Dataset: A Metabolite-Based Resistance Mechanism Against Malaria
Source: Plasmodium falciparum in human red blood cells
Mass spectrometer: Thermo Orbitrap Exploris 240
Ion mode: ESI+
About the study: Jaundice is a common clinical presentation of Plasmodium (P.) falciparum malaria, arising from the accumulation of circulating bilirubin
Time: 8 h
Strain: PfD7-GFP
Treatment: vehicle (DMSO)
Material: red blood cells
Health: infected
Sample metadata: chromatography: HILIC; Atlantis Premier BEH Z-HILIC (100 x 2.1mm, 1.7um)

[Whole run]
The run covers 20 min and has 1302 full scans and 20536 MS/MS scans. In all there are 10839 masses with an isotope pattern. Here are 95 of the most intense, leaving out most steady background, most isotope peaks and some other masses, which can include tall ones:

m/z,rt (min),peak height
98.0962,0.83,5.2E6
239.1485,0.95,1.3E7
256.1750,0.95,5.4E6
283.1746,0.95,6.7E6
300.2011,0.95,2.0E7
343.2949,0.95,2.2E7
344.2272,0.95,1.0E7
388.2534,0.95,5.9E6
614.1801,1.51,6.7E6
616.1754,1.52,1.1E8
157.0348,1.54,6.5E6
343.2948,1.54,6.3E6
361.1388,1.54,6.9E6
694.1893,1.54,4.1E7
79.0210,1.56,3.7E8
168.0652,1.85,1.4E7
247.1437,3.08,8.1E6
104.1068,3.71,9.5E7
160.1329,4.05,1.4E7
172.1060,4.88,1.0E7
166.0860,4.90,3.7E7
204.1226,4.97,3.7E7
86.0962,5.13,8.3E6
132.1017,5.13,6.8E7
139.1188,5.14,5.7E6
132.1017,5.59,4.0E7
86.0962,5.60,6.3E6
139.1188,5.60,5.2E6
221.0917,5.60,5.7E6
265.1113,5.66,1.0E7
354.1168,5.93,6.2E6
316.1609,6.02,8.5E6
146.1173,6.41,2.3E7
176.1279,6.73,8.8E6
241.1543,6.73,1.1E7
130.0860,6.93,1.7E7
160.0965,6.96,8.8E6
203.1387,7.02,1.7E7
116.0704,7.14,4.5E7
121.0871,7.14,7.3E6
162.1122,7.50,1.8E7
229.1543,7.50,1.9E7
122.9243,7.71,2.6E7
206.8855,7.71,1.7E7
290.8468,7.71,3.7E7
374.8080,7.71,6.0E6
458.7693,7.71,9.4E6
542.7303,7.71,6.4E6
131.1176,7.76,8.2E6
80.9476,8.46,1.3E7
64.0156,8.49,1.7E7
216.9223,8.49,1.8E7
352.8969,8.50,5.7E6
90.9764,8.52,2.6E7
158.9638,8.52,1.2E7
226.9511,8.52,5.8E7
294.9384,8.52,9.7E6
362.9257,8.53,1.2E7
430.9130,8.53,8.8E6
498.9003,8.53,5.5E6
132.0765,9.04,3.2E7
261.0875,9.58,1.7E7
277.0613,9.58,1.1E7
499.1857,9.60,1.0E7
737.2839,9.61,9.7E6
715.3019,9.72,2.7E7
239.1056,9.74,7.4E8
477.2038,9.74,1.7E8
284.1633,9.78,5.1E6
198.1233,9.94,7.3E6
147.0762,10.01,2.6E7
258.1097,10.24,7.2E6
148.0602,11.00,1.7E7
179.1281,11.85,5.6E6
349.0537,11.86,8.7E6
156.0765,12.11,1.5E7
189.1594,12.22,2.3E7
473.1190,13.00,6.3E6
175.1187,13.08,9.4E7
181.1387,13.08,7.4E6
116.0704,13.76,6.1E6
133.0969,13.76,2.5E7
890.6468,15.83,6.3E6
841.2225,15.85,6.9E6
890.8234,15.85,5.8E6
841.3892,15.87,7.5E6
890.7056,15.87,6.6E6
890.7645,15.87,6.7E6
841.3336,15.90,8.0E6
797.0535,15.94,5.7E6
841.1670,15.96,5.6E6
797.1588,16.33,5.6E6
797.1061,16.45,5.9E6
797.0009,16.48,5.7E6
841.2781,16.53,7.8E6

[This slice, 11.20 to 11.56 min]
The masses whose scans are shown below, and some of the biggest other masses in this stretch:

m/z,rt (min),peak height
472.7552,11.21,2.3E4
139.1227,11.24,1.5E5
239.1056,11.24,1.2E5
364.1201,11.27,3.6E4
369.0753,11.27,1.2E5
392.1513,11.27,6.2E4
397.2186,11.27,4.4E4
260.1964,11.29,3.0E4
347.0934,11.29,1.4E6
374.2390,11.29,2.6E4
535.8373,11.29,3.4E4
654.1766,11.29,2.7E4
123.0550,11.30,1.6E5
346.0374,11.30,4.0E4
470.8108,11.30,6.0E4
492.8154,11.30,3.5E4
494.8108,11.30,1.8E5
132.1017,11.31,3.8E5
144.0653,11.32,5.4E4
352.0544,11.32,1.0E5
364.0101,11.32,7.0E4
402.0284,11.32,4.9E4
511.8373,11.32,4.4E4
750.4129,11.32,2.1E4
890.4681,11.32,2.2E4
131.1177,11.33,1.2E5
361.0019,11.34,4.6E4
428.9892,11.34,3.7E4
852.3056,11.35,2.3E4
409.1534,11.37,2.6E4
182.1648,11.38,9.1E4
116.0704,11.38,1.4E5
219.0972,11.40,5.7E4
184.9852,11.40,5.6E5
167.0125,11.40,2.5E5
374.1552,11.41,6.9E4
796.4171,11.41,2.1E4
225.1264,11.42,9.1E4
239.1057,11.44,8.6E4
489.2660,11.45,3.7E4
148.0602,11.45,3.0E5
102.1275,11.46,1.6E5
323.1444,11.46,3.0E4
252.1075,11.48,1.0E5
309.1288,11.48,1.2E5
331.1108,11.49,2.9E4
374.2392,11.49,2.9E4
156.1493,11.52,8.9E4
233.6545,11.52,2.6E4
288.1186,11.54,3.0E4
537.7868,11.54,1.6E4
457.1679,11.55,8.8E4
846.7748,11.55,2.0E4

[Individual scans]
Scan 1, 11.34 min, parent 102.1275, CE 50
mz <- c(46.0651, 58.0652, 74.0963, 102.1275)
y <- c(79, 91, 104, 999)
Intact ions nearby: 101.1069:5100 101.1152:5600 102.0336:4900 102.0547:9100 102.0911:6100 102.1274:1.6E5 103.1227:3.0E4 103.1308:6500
Likely Triethylamine, CCN(CC)CC (C6H15N, [M+H]+). Estimated probability 0.71. Likely class: Organonitrogen compounds.
Possible structures for C6H15N [M+H]+ (probability): 71% Triethylamine, CCN(CC)CC | 29% none of these
Peak formulas, by exact mass: m/z 46.0651 C2H8N+ (loss of C4H8) | m/z 58.0652 C3H8N+ (loss of C3H8) | m/z 74.0963 C4H12N+ (loss of C2H4) | m/z 102.1275 C6H16N+ precursor

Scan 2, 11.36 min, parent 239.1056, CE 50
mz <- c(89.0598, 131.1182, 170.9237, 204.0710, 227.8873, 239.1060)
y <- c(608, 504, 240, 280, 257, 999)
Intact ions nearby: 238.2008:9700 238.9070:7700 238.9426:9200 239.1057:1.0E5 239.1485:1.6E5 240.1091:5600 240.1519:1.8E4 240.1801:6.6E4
Ion C8H19N2O4S+, likely [M+H]+ of C8H18N2O4S; structure open. Estimated probability 0.76. The spectrum may be mixed.
Possible structures for C8H18N2O4S [M+H]+ (probability): 48% 4-(2-Hydroxyethyl)-1-piperazineethanesulfonic acid, O=S(=O)(O)CCN1CCN(CCO)CC1 | 52% none of these
Peak formulas, by exact mass: m/z 89.0598 C4H9O2+ (loss of C4H10N2O2S) | m/z 131.1182 C6H15N2O+ (loss of C2H4O3S) | m/z 239.1060 C8H19N2O4S+ precursor

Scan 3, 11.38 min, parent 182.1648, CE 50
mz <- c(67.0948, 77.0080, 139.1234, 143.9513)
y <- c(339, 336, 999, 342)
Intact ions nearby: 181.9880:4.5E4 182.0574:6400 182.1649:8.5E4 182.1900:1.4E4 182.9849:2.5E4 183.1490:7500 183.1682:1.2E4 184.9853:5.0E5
Ion formula C10H20N3+; adduct and structure open. A better scan would help confirm this. Some main peaks are unassigned, so the spectrum may be mixed.

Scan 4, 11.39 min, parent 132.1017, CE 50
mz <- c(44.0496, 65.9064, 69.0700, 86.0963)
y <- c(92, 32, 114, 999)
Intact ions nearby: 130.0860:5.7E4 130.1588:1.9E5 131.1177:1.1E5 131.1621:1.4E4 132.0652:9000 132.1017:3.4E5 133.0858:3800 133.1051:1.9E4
Likely Leucine, CC(C)CC(N)C(=O)O or a close isomer (C6H13NO2, [M+H]+). Estimated probability 0.82. Likely class: Carboxylic acids and derivatives.
Peak formulas, by exact mass: m/z 44.0496 C2H6N+ (loss of C4H8O2) | m/z 69.0700 C5H9+ (loss of CH5NO2) | m/z 86.0963 C5H12N+ (loss of CH2O2)

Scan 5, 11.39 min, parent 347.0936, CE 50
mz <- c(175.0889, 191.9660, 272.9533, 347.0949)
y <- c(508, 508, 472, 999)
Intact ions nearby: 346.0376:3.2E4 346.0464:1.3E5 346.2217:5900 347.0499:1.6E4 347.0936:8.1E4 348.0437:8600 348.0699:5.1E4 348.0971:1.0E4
Ion formula C10H23N2O7S2+; adduct and structure open. A better scan would help confirm this.

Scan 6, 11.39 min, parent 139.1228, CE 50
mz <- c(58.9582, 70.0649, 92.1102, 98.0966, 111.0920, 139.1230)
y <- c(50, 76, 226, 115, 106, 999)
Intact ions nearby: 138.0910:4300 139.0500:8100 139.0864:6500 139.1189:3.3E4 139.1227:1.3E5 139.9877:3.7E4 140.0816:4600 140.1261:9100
Ion formula C8H15N2+; adduct and structure open. Estimated probability 0.99.
Peak formulas, by exact mass: m/z 70.0649 C4H8N+ (loss of C4H7N) | m/z 98.0966 C6H12N+ (loss of C2H3N) | m/z 111.0920 C6H11N2+ (loss of C2H4) | m/z 139.1230 C8H15N2+ precursor

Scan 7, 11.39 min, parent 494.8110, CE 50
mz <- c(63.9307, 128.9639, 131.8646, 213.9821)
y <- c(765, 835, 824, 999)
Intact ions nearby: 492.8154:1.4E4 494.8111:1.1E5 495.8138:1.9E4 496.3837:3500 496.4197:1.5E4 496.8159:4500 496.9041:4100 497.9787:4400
Likely inorganic or metal-containing ion. Estimated probability 0.65.

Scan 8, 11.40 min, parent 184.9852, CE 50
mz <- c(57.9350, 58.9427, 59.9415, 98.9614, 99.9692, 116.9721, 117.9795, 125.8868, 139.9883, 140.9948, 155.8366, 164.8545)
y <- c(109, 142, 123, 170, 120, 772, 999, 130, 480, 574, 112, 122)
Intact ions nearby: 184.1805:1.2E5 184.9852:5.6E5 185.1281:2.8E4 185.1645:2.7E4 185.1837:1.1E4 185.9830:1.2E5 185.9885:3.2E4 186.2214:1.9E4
Likely inorganic or metal-containing ion. Estimated probability 0.80.

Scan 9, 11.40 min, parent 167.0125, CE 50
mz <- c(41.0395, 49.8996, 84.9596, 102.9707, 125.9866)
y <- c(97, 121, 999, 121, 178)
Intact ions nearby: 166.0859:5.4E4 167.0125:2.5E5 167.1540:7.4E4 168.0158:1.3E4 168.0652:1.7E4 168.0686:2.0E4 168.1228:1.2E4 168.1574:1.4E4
Likely inorganic or metal-containing ion. Estimated probability 0.65.

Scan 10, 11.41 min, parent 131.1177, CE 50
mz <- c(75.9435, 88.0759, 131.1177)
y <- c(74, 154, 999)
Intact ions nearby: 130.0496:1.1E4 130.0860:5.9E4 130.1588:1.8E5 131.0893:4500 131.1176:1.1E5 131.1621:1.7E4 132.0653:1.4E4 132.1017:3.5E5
Ion C6H15N2O+, likely [M+H]+ of C6H14N2O; structure open. A better scan would help confirm this. Estimated probability 0.82.
Possible structures for C6H14N2O [M+H]+ (probability): 23% 1-Piperazineethanol, OCCN1CCNCC1 | 77% none of these
Peak formulas, by exact mass: m/z 88.0759 C4H10NO+ (loss of C2H5N) | m/z 131.1177 C6H15N2O+ precursor

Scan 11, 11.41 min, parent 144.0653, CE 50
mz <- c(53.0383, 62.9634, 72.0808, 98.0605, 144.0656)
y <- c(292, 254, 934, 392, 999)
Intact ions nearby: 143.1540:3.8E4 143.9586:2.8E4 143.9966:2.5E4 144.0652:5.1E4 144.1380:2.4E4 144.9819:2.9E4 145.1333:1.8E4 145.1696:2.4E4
Ion C6H10NO3+, likely [M+H]+ of C6H9NO3; structure open. Estimated probability 0.80. The spectrum may be mixed.
Possible structures for C6H9NO3 [M+H]+ (probability): 37% Trimethadione, CN1C(=O)OC(C)(C)C1=O | 4% [cyclopropyl(methyl)carbamoyl] formate, CN(C(=O)OC=O)C1CC1 | 59% none of these
Peak formulas, by exact mass: m/z 53.0383 C4H5+ (loss of C2H5NO3) | m/z 72.0808 C4H10N+ (loss of C2O3) | m/z 98.0605 C5H8NO+ (loss of CH2O2) | m/z 144.0656 C6H10NO3+ precursor

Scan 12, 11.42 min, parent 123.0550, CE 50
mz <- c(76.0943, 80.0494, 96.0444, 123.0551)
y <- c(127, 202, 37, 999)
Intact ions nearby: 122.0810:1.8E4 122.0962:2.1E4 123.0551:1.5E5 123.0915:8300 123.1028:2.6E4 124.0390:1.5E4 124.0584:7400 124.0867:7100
Ion C6H7N2O+, likely [M+H]+ of C6H6N2O; structure open. Estimated probability 0.85.
Possible structures for C6H6N2O [M+H]+ (probability): 48% Nicotinamide, NC(=O)c1cccnc1 | 9% Isonicotinamide, NC(=O)c1ccncc1 | 43% none of these
Peak formulas, by exact mass: m/z 80.0494 C5H6N+ (loss of HNCO) | m/z 96.0444 C5H6NO+ (loss of HCN) | m/z 123.0551 C6H7N2O+ precursor

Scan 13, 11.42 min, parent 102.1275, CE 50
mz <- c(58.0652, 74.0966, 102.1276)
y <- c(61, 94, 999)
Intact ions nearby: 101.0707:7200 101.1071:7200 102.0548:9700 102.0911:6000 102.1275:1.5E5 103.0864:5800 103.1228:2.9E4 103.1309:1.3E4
Ion C6H16N+, likely [M+H]+ of C6H15N; structure open. Estimated probability 0.91. Likely class: Organonitrogen compounds.
Possible structures for C6H15N [M+H]+ (probability): 50% Triethylamine, CCN(CC)CC | 50% none of these
Peak formulas, by exact mass: m/z 58.0652 C3H8N+ (loss of C3H8) | m/z 74.0966 C4H12N+ (loss of C2H4) | m/z 102.1276 C6H16N+ precursor

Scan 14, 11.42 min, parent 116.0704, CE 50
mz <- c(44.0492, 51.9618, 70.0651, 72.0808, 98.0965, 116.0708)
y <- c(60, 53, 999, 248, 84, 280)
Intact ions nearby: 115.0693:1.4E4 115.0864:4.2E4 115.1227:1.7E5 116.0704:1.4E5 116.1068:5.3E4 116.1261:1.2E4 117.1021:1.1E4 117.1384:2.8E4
Ion C5H10NO2+, likely [M+H]+ of C5H9NO2; structure open. Estimated probability 0.80. Likely class: Carboxylic acids and derivatives.
Possible structures for C5H9NO2 [M+H]+ (probability): 36% Proline, O=C(O)C1CCCN1 | 64% none of these
Peak formulas, by exact mass: m/z 44.0492 C2H6N+ (loss of C3H4O2) | m/z 70.0651 C4H8N+ (loss of CH2O2) | m/z 72.0808 C4H10N+ (loss of CO2) | m/z 116.0708 C5H10NO2+ precursor

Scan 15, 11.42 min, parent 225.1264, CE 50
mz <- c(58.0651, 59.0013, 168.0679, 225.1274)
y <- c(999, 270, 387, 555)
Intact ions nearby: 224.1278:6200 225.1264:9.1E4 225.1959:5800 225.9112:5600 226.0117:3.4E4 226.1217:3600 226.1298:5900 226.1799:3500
Ion formula C8H21N2O3S+; adduct and structure open. A better scan would help confirm this. Estimated probability 0.97.
Peak formulas, by exact mass: m/z 58.0651 C3H8N+ (loss of C5H13NO3S) | m/z 168.0679 C5H14NO3S+ (loss of C3H7N) | m/z 225.1274 C8H21N2O3S+ precursor

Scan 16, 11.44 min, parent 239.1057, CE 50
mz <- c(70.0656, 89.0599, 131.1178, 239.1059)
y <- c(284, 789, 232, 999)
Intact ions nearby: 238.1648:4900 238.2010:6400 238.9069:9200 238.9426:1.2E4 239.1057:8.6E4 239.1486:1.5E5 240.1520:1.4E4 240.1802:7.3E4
[M+H]+ of C8H18N2O4S; a weak lead is 4-(2-Hydroxyethyl)-1-piperazineethanesulfonic acid, O=S(=O)(O)CCN1CCN(CCO)CC1 or something close to it. Estimated probability 0.52. The spectrum may be mixed.
Possible structures for C8H18N2O4S [M+H]+ (probability): 48% 4-(2-Hydroxyethyl)-1-piperazineethanesulfonic acid, O=S(=O)(O)CCN1CCN(CCO)CC1 | 52% none of these
Peak formulas, by exact mass: m/z 70.0656 C4H8N+ (loss of C4H11NO4S) | m/z 89.0599 C4H9O2+ (loss of C4H10N2O2S) | m/z 131.1178 C6H15N2O+ (loss of C2H4O3S) | m/z 239.1059 C8H19N2O4S+ precursor

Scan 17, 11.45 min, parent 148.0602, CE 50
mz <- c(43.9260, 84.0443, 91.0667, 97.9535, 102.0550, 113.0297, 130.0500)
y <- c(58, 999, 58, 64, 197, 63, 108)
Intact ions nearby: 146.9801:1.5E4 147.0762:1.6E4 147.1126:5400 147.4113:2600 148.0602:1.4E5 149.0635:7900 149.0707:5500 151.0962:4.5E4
glutamic acid, NC(CCC(=O)O)C(=O)O; C5H9NO4, [M+H]+. No standard was run. Estimated probability 0.91. Likely class: Carboxylic acids and derivatives.
Possible structures for C5H9NO4 [M+H]+ (probability): 91% glutamic acid, NC(CCC(=O)O)C(=O)O | 9% none of these
Peak formulas, by exact mass: m/z 84.0443 C4H6NO+ (loss of CH2O2 + H2O) | m/z 102.0550 C4H8NO2+ (loss of CH2O2) | m/z 130.0500 C5H8NO3+ (loss of H2O)

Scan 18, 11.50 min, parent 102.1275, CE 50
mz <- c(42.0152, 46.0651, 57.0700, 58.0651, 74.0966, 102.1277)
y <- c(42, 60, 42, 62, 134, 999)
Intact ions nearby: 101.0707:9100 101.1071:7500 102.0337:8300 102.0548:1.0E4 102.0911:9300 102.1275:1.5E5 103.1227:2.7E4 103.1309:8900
Ion formula C6H16N+; adduct and structure open. Estimated probability 1.00. Likely class: Organonitrogen compounds.
Peak formulas, by exact mass: m/z 46.0651 C2H8N+ (loss of C4H8) | m/z 57.0700 C4H9+ (loss of C2H7N) | m/z 58.0651 C3H8N+ (loss of C3H8) | m/z 74.0966 C4H12N+ (loss of C2H4) | m/z 102.1277 C6H16N+ precursor

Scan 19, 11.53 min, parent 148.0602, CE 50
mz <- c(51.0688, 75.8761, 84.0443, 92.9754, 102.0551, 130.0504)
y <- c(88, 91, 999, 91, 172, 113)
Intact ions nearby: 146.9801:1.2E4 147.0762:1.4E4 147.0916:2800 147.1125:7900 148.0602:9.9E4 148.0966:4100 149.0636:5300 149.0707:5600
glutamic acid, NC(CCC(=O)O)C(=O)O; C5H9NO4, [M+H]+. No standard was run. Estimated probability 0.91. Likely class: Carboxylic acids and derivatives.
Possible structures for C5H9NO4 [M+H]+ (probability): 91% glutamic acid, NC(CCC(=O)O)C(=O)O | 9% none of these
Peak formulas, by exact mass: m/z 84.0443 C4H6NO+ (loss of CH2O2 + H2O) | m/z 102.0551 C4H8NO2+ (loss of CH2O2) | m/z 130.0504 C5H8NO3+ (loss of H2O)

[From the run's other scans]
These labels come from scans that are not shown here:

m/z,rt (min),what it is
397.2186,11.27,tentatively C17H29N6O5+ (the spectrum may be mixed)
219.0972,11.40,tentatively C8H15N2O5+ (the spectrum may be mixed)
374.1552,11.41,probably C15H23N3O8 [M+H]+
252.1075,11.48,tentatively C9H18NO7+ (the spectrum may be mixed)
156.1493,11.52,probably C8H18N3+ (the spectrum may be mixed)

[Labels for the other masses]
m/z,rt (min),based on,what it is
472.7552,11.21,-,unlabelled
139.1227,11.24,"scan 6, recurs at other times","C8H15N2+ (perhaps background, or a peak's tail)"
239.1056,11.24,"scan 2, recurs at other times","probably C8H18N2O4S [M+H]+ (the spectrum may be mixed) (perhaps background, or a peak's tail)"
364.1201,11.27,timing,probably [M+NH4]+ of the molecule that gives 347.0934 (C10H22N2O7S2)
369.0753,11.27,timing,probably [M+Na]+ of the molecule that gives 347.0934 (C10H22N2O7S2)
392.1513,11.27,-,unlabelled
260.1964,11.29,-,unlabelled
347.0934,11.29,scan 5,"probably C10H23N2O7S2+, which with 369.0753 and 364.1201 fits [M+H]+ of C10H22N2O7S2"
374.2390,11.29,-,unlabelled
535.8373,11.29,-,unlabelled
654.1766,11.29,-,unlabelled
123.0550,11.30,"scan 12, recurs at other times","probably C6H6N2O [M+H]+ (perhaps background, or a peak's tail)"
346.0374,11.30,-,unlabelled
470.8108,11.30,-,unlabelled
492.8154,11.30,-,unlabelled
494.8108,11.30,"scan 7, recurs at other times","probably an inorganic or metal-containing ion (perhaps background, or a peak's tail)"
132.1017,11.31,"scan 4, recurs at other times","likely Leucine or an isomer, C6H13NO2 [M+H]+ (perhaps background, or a peak's tail)"
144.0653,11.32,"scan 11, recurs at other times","probably C6H9NO3 [M+H]+ (the spectrum may be mixed) (perhaps background, or a peak's tail)"
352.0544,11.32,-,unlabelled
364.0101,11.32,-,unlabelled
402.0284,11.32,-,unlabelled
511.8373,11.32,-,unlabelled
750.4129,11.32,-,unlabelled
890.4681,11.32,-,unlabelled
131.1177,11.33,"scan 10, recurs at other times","probably C6H14N2O [M+H]+ (perhaps background, or a peak's tail)"
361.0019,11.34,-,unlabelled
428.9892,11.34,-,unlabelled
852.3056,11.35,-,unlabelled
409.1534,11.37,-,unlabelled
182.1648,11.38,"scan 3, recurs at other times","probably C10H20N3+ (the spectrum may be mixed) (perhaps background, or a peak's tail)"
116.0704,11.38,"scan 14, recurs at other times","probably C5H9NO2 [M+H]+ (perhaps background, or a peak's tail)"
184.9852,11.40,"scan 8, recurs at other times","probably an inorganic or metal-containing ion (perhaps background, or a peak's tail)"
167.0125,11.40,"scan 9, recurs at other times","probably an inorganic or metal-containing ion (perhaps background, or a peak's tail)"
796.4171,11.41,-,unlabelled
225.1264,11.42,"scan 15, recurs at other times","probably C8H21N2O3S+ (perhaps background, or a peak's tail)"
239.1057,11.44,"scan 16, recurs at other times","tentatively 4-(2-Hydroxyethyl)-1-piperazineethanesulfonic acid or an isomer, C8H18N2O4S [M+H]+ (the spectrum may be mixed), usually a lab contaminant (perhaps background, or a peak's tail)"
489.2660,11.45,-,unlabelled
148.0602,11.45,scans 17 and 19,"glutamic acid, C5H9NO4 [M+H]+"
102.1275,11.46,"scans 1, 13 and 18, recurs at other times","likely Triethylamine, C6H15N [M+H]+, usually a lab contaminant (perhaps background, or a peak's tail)"
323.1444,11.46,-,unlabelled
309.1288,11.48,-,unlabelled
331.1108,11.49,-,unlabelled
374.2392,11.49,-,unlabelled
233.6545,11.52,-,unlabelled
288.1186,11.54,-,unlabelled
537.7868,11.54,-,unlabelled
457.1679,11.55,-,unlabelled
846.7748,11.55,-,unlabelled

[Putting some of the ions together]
- At 11.29 min, 3 masses probably come from one molecule, C10H22N2O7S2: 347.0934 [M+H]+, 369.0753 [M+Na]+ and 364.1201 [M+NH4]+.